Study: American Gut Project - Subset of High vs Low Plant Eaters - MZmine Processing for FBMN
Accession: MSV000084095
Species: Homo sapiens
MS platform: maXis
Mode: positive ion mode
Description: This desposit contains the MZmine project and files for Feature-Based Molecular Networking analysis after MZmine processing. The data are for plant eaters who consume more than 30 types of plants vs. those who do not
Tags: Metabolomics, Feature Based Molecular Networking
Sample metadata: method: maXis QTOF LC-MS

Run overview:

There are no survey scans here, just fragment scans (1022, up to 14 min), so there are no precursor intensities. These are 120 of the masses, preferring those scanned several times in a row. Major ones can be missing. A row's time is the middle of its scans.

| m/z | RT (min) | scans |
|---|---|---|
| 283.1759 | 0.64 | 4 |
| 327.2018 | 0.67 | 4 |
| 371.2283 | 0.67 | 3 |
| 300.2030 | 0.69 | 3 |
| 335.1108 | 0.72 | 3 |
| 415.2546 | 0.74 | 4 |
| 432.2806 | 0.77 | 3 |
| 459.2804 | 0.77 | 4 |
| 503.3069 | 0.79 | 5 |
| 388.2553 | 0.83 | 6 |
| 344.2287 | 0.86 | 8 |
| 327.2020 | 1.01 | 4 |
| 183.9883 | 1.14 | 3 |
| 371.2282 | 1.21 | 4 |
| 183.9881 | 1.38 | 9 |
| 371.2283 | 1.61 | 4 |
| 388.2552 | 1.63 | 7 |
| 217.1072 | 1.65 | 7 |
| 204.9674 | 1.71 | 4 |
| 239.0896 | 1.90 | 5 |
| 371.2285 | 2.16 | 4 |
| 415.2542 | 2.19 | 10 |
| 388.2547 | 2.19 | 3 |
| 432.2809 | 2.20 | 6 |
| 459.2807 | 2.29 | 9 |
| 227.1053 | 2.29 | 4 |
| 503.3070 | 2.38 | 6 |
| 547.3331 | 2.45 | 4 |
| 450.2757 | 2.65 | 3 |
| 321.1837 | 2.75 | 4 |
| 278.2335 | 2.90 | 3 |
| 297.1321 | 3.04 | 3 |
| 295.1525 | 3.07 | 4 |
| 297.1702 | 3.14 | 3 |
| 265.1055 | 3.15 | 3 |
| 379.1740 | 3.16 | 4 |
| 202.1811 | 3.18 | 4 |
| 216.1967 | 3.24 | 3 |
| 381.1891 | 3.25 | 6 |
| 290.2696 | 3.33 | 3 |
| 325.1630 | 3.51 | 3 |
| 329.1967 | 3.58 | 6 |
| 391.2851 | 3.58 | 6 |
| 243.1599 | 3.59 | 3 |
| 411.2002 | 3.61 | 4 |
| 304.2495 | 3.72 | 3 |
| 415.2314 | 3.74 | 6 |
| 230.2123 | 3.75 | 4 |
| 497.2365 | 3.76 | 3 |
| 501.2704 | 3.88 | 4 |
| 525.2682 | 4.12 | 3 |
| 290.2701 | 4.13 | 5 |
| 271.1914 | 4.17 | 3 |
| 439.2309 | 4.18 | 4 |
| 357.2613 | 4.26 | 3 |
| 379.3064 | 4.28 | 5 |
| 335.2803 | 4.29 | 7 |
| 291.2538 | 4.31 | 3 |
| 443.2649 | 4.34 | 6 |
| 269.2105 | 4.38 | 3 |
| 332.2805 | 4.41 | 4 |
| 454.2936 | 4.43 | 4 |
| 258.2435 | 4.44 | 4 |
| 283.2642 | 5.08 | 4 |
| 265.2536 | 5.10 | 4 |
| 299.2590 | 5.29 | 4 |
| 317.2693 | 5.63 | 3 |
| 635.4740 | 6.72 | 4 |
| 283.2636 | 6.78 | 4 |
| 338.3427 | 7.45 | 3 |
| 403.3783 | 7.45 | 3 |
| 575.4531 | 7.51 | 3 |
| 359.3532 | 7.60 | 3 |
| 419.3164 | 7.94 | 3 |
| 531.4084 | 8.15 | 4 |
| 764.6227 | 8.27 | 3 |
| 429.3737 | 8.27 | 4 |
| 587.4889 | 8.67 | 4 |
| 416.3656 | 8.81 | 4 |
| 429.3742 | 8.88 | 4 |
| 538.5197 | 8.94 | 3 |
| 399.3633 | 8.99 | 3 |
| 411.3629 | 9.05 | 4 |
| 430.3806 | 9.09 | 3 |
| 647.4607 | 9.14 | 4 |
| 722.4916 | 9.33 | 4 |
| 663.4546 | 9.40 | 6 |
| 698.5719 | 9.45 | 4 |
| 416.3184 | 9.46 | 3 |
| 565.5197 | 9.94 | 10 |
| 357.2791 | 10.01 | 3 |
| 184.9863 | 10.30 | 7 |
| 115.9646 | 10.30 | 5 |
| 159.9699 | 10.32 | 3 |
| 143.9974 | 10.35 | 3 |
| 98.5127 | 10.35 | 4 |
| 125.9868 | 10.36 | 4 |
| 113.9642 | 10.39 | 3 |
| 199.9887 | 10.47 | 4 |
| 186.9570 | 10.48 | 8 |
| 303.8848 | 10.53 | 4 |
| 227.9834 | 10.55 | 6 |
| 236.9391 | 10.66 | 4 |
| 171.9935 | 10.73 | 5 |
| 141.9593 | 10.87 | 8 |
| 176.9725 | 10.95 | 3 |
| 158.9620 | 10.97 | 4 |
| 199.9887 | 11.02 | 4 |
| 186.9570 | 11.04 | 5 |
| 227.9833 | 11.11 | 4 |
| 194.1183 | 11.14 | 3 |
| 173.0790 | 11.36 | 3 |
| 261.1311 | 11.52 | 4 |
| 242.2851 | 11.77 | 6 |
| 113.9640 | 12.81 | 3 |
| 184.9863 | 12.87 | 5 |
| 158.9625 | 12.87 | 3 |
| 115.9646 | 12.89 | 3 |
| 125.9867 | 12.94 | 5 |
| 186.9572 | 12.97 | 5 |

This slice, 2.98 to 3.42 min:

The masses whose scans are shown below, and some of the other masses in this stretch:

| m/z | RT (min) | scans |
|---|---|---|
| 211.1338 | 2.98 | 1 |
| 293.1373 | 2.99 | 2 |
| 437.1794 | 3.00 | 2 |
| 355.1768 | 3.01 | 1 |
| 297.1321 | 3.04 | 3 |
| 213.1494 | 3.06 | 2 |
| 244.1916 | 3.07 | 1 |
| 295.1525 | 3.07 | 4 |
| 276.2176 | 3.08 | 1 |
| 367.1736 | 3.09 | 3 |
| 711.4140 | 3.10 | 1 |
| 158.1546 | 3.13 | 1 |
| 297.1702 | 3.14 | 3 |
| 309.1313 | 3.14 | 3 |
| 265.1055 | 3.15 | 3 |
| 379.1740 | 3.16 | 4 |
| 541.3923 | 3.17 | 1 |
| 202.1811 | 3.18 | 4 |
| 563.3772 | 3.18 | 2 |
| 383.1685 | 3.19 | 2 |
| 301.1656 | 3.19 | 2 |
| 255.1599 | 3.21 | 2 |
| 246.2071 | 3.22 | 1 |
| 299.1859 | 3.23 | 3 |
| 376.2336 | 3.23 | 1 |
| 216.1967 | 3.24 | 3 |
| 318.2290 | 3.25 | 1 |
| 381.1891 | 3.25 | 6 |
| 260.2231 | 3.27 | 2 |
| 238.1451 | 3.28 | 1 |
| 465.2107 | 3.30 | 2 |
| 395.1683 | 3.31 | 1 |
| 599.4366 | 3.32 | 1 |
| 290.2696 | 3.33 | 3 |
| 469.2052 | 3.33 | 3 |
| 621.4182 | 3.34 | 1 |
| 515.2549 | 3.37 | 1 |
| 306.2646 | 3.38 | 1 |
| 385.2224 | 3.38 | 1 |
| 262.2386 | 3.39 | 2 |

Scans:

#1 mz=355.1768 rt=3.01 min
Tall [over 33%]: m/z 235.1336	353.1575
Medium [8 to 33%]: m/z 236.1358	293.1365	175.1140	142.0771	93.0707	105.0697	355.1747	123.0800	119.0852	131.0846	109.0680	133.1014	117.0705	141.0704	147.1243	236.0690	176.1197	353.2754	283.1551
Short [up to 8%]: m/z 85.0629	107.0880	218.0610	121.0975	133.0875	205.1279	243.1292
Likely formula C18H26O7 ([M+H]+, ion C18H27O7+).

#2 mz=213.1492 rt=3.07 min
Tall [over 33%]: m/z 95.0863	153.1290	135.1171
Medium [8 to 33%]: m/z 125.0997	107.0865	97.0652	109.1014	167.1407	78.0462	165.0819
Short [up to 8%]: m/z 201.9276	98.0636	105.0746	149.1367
Likely formula C12H20O3 ([M+H]+, ion C12H21O3+).
Peak assignments: m/z 95.0863 C7H11+ | m/z 97.0652 C6H9O+ | m/z 107.0865 C8H11+ | m/z 109.1014 C8H13+ | m/z 135.1171 C10H15+ | m/z 153.1290 C10H17O+

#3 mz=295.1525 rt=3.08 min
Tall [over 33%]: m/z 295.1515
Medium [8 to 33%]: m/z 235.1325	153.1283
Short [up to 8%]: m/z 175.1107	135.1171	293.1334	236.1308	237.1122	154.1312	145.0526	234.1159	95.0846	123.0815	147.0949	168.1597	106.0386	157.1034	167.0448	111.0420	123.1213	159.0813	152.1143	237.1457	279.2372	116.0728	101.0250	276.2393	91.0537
The ion is C14H24NaO5+. A better scan would help confirm this.
Peak assignments: m/z 91.0537 C7H7+ | m/z 111.0420 C4H8NaO2+ | m/z 123.0815 C8H11O+ | m/z 135.1171 C10H15+ | m/z 153.1283 C10H17O+ | m/z 159.0813 C11H11O+ | m/z 175.1107 C10H16NaO+ | m/z 235.1325 C12H20NaO3+ | m/z 237.1457 C12H22NaO3+ | m/z 295.1515 C14H24NaO5+ (precursor)

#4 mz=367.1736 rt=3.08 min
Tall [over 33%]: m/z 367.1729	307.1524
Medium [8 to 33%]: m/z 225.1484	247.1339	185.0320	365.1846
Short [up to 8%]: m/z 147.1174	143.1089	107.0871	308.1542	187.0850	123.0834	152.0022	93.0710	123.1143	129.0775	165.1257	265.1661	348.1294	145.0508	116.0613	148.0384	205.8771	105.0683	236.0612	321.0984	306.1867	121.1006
Tentative composition C17H28NaO7+. A better scan would help confirm this.
Peak assignments: m/z 93.0710 C7H9+ | m/z 145.0508 C6H9O4+ | m/z 147.1174 C11H15+ | m/z 165.1257 C9H18NaO+ | m/z 247.1339 C15H19O3+ | m/z 265.1661 C12H25O6+ | m/z 307.1524 C15H24NaO5+ | m/z 367.1729 C17H28NaO7+ (precursor)

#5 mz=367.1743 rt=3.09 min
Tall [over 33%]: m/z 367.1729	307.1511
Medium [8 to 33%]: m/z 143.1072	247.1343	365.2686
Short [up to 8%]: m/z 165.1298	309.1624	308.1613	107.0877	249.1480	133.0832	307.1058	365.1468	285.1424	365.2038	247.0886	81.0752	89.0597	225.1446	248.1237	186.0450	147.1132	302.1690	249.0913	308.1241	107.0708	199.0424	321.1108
Tentative composition C17H28NaO7+. A better scan would help confirm this.
Peak assignments: m/z 89.0597 C4H9O2+ | m/z 107.0708 C4H11O3+ | m/z 143.1072 C8H15O2+ | m/z 247.1343 C15H19O3+ | m/z 249.1480 C13H22NaO3+ | m/z 307.1511 C15H24NaO5+ | m/z 367.1729 C17H28NaO7+ (precursor)

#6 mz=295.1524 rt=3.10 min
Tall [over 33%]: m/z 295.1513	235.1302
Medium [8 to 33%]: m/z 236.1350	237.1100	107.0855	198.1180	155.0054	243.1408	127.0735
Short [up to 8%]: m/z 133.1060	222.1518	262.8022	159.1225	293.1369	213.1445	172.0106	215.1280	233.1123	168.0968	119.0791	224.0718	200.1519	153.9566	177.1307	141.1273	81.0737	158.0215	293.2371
The ion is C14H24NaO5+. A better scan would help confirm this.

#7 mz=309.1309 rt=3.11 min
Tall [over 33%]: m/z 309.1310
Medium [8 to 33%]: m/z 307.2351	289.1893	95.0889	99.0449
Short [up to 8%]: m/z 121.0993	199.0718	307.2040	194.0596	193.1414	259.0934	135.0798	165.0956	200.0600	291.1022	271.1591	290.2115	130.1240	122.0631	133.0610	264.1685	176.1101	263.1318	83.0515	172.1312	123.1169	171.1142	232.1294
Tentative composition C14H22NaO6+. A better scan would help confirm this.

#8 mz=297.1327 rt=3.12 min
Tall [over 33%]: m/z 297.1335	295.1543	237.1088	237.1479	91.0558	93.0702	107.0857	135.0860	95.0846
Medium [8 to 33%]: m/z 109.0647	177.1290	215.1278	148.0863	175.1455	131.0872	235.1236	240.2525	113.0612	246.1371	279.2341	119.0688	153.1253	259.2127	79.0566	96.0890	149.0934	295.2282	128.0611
Tentative composition C15H21O6+.

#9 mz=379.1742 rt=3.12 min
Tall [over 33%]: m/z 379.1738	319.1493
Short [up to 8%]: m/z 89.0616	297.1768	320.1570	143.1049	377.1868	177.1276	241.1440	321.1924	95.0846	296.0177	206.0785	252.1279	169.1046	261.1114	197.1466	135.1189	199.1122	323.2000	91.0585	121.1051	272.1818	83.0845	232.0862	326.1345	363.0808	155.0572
Tentative composition C18H28NaO7+. A better scan would help confirm this.

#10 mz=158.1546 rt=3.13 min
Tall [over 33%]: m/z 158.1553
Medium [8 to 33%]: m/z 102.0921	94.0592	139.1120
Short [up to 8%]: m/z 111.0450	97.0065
Tentative composition C9H20NO+. A better scan would help confirm this.

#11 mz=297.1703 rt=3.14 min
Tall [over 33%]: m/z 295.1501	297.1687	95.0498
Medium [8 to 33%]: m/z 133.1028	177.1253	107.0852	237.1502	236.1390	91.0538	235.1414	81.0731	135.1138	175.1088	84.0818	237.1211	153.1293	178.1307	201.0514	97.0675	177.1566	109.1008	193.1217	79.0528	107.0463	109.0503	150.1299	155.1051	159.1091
Losses from the precursor: C2H4O2 to 237.1502. By mass alone: 109.1008 C8H13+, 107.0852 C8H11+, 95.0498 C6H7O+, 91.0538 C7H7+, 84.0818 C5H10N+. Commonly read as 91.0538 (benzyl or tropylium), though other structures fit.

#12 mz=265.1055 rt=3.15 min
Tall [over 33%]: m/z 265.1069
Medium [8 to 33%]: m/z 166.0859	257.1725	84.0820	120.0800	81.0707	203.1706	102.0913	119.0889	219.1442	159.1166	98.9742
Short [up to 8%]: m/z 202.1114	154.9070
By mass alone: 159.1166 C12H15+, 84.0820 C5H10N+, 81.0707 C6H9+. Commonly read as 84.0820 (lysine or pipecolate immonium), though other structures fit.

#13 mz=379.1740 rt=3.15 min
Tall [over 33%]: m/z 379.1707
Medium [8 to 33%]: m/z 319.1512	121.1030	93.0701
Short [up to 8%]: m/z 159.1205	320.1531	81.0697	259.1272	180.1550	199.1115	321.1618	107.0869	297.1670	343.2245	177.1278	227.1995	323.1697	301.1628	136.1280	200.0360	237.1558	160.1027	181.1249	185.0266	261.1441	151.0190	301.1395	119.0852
Losses from the precursor: C6H12O6 to 199.1115. By mass alone: 119.0852 C9H11+, 107.0869 C8H11+, 93.0701 C7H9+, 81.0697 C6H9+.

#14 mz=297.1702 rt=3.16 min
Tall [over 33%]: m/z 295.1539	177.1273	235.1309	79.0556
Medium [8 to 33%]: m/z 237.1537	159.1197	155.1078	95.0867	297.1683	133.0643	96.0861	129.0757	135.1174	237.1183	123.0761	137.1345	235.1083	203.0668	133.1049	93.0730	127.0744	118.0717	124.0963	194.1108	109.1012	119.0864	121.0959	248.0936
Tentative composition C16H25O5+.

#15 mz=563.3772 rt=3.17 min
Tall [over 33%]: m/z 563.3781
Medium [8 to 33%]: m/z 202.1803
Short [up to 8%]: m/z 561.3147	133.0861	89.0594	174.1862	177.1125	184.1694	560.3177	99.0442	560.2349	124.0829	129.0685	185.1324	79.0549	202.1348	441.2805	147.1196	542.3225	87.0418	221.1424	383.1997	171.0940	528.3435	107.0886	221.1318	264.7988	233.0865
The ion is C27H56NaO10+. Another ion of the same compound would help confirm this.

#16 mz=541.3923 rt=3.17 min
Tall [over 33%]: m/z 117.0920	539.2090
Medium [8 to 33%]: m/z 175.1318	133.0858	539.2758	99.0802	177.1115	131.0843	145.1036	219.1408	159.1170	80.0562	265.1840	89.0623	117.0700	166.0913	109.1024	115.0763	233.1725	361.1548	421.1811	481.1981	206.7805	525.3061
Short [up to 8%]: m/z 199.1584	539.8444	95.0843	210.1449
Likely PPG (9), CC(O)COC(C)COC(C)COC(C)COC(C)COC(C)COC(C)COC(C)COC(C)CO (C27H56O10, [M+H]+).

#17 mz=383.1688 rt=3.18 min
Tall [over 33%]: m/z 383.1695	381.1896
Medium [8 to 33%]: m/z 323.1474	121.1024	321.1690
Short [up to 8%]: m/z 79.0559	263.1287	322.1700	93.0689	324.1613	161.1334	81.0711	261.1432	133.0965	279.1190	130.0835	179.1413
Likely formula C17H28O8 ([M+Na]+, ion C17H28NaO8+). Class: Carboxylic acids and derivatives.
Chance of each structure for C17H28O8 [M+Na]+: 4,6,8-triacetyloxynonan-2-yl acetate, CC(=O)OC(C)CC(CC(CC(C)OC(C)=O)OC(C)=O)OC(C)=O (0.25) | [5-acetyloxy-3,3-bis(2-acetyloxyethyl)pentyl] acetate, CC(=O)OCCC(CCOC(C)=O)(CCOC(C)=O)CCOC(C)=O (0.23) | [(2R,3R,4R,5S)-3,4,5-triacetyloxynonan-2-yl] acetate, CCCCC(OC(C)=O)C(OC(C)=O)C(OC(C)=O)C(C)OC(C)=O (0.08) | none of these (0.44)
Peak assignments: m/z 81.0711 C6H9+ | m/z 121.1024 C9H13+ | m/z 161.1334 C12H17+ | m/z 179.1413 C10H20NaO+ | m/z 263.1287 C15H19O4+ | m/z 321.1690 C16H26NaO5+ | m/z 323.1474 C15H24NaO6+ | m/z 383.1695 C17H28NaO8+ (precursor)

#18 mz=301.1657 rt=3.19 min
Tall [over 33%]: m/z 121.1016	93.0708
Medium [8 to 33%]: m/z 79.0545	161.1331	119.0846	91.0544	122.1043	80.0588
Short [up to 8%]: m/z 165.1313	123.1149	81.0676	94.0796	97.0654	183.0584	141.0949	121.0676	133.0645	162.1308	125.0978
Likely formula C15H24O6 ([M+H]+, ion C15H25O6+).
Peak assignments: m/z 79.0545 C6H7+ | m/z 91.0544 C7H7+ | m/z 93.0708 C7H9+ | m/z 97.0654 C6H9O+ | m/z 121.1016 C9H13+ | m/z 133.0645 C9H9O+ | m/z 161.1331 C12H17+

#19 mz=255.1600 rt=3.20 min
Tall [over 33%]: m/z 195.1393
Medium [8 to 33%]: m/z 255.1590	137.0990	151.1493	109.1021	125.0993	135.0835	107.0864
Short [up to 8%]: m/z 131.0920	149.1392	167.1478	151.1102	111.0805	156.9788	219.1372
Tentative composition C14H23O4+. A better scan would help confirm this.
Peak assignments: m/z 107.0864 C8H11+ | m/z 109.1021 C8H13+ | m/z 111.0805 C7H11O+ | m/z 151.1493 C11H19+ | m/z 195.1393 C12H19O2+ | m/z 255.1590 C14H23O4+ (precursor)

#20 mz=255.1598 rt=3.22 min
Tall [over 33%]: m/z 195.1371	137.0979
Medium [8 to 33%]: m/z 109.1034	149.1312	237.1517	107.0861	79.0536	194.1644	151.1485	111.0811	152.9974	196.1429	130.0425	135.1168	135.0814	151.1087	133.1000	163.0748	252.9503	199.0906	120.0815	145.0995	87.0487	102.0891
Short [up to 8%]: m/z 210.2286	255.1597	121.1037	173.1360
The ion is C14H23O4+. A better scan would help confirm this.

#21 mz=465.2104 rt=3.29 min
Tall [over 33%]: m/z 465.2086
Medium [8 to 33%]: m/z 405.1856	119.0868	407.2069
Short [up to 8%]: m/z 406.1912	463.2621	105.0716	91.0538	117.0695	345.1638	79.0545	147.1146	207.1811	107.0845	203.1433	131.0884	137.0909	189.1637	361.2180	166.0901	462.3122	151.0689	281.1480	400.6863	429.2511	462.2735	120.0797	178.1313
By mass alone: 119.0868 C9H11+, 117.0695 C9H9+, 91.0538 C7H7+, 79.0545 C6H7+. Commonly read as 91.0538 (benzyl or tropylium), though other structures fit.

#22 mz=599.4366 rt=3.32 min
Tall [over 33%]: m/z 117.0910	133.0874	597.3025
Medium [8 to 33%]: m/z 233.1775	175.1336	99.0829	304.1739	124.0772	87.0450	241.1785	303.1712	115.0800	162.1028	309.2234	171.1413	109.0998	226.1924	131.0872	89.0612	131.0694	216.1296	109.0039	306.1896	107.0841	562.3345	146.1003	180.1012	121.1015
Tentatively PPG (10), CC(O)COC(C)COC(C)COC(C)COC(C)COC(C)COC(C)COC(C)COC(C)COC(C)CO (C30H62O11, [M+H]+).

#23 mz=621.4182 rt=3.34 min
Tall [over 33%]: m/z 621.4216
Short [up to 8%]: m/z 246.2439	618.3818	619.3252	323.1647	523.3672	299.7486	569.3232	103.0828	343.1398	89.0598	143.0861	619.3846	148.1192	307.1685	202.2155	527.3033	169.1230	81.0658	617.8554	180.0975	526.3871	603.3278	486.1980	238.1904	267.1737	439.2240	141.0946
Appears at about the same time as scan 22, and the two masses fit one molecule, C30H62O11, as [M+H]+ there and [M+Na]+ here. So this ion is probably C30H62NaO11+.

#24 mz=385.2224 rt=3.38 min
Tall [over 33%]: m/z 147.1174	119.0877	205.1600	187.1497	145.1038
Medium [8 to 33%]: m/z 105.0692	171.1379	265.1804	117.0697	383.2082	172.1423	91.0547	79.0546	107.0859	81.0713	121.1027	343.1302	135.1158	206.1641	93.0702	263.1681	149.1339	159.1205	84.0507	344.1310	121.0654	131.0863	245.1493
Likely formula C20H32O7 ([M+H]+, ion C20H33O7+).
Peak assignments: m/z 79.0546 C6H7+ | m/z 91.0547 C7H7+ | m/z 93.0702 C7H9+ | m/z 107.0859 C8H11+ | m/z 117.0697 C9H9+ | m/z 121.0654 C8H9O+ | m/z 131.0863 C10H11+ | m/z 147.1174 C11H15+ | m/z 149.1339 C11H17+ | m/z 171.1379 C10H19O2+ | m/z 187.1497 C14H19+ | m/z 205.1600 C14H21O+ | m/z 265.1804 C16H25O3+

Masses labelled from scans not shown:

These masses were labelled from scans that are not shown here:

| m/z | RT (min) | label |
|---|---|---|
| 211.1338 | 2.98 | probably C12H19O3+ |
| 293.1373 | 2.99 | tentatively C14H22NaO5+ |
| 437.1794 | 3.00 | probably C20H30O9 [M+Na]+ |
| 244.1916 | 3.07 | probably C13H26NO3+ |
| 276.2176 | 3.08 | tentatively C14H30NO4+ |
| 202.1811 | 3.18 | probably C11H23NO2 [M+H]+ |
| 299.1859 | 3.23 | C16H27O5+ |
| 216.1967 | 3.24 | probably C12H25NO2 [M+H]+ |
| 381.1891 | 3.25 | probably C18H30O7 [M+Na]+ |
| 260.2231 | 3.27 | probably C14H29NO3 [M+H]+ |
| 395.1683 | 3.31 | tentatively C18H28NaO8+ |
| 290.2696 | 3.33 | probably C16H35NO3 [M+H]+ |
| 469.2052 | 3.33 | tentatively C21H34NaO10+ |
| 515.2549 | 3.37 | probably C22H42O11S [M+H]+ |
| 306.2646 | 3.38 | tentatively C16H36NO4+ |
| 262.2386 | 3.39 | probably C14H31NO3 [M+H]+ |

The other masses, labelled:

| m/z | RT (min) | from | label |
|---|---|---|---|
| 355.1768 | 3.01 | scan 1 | probably C18H26O7 [M+H]+ |
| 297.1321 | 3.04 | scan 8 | tentatively C15H21O6+ |
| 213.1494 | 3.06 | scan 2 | probably C12H20O3 [M+H]+ |
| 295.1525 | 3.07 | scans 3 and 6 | probably C14H24NaO5+ |
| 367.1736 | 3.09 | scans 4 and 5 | tentatively C17H28NaO7+ |
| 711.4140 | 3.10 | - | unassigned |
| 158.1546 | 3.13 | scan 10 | tentatively C9H20NO+ |
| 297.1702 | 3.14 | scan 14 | tentatively C16H25O5+ |
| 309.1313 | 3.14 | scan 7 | tentatively C14H22NaO6+ |
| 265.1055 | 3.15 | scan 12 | unassigned |
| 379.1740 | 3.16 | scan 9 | tentatively C18H28NaO7+ |
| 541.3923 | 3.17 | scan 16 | likely PPG (9), C27H56O10 [M+H]+, usually a lab contaminant |
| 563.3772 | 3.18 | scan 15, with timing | probably [M+Na]+ of the molecule that gives 541.3923 (likely PPG (9)), usually a lab contaminant |
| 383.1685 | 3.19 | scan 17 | probably C17H28O8 [M+Na]+ |
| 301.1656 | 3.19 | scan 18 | probably C15H24O6 [M+H]+ |
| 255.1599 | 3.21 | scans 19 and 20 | tentatively C14H23O4+ |
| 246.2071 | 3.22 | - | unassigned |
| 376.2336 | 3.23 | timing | probably [M+NH4]+ of the molecule that gives 381.1891 (C18H30O7) |
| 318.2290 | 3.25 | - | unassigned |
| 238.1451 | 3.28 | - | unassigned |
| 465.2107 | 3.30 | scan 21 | unassigned |
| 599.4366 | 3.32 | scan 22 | tentatively PPG (10), C30H62O11 [M+H]+, usually a lab contaminant |
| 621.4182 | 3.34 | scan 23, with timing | probably [M+Na]+ of the molecule that gives 599.4366 (tentatively PPG (10)), usually a lab contaminant |
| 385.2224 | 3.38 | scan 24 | probably C20H32O7 [M+H]+ |

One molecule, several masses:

- At 3.17 min, 2 masses probably come from one molecule, likely PPG (9) (C27H56O10), usually a lab contaminant: 541.3923 [M+H]+ and 563.3772 [M+Na]+.
- At 3.25 min, 2 masses probably come from one molecule, C18H30O7: 381.1891 [M+Na]+ and 376.2336 [M+NH4]+.
- At 3.32 min, 2 masses probably come from one molecule, tentatively PPG (10) (C30H62O11), usually a lab contaminant: 599.4366 [M+H]+ and 621.4182 [M+Na]+.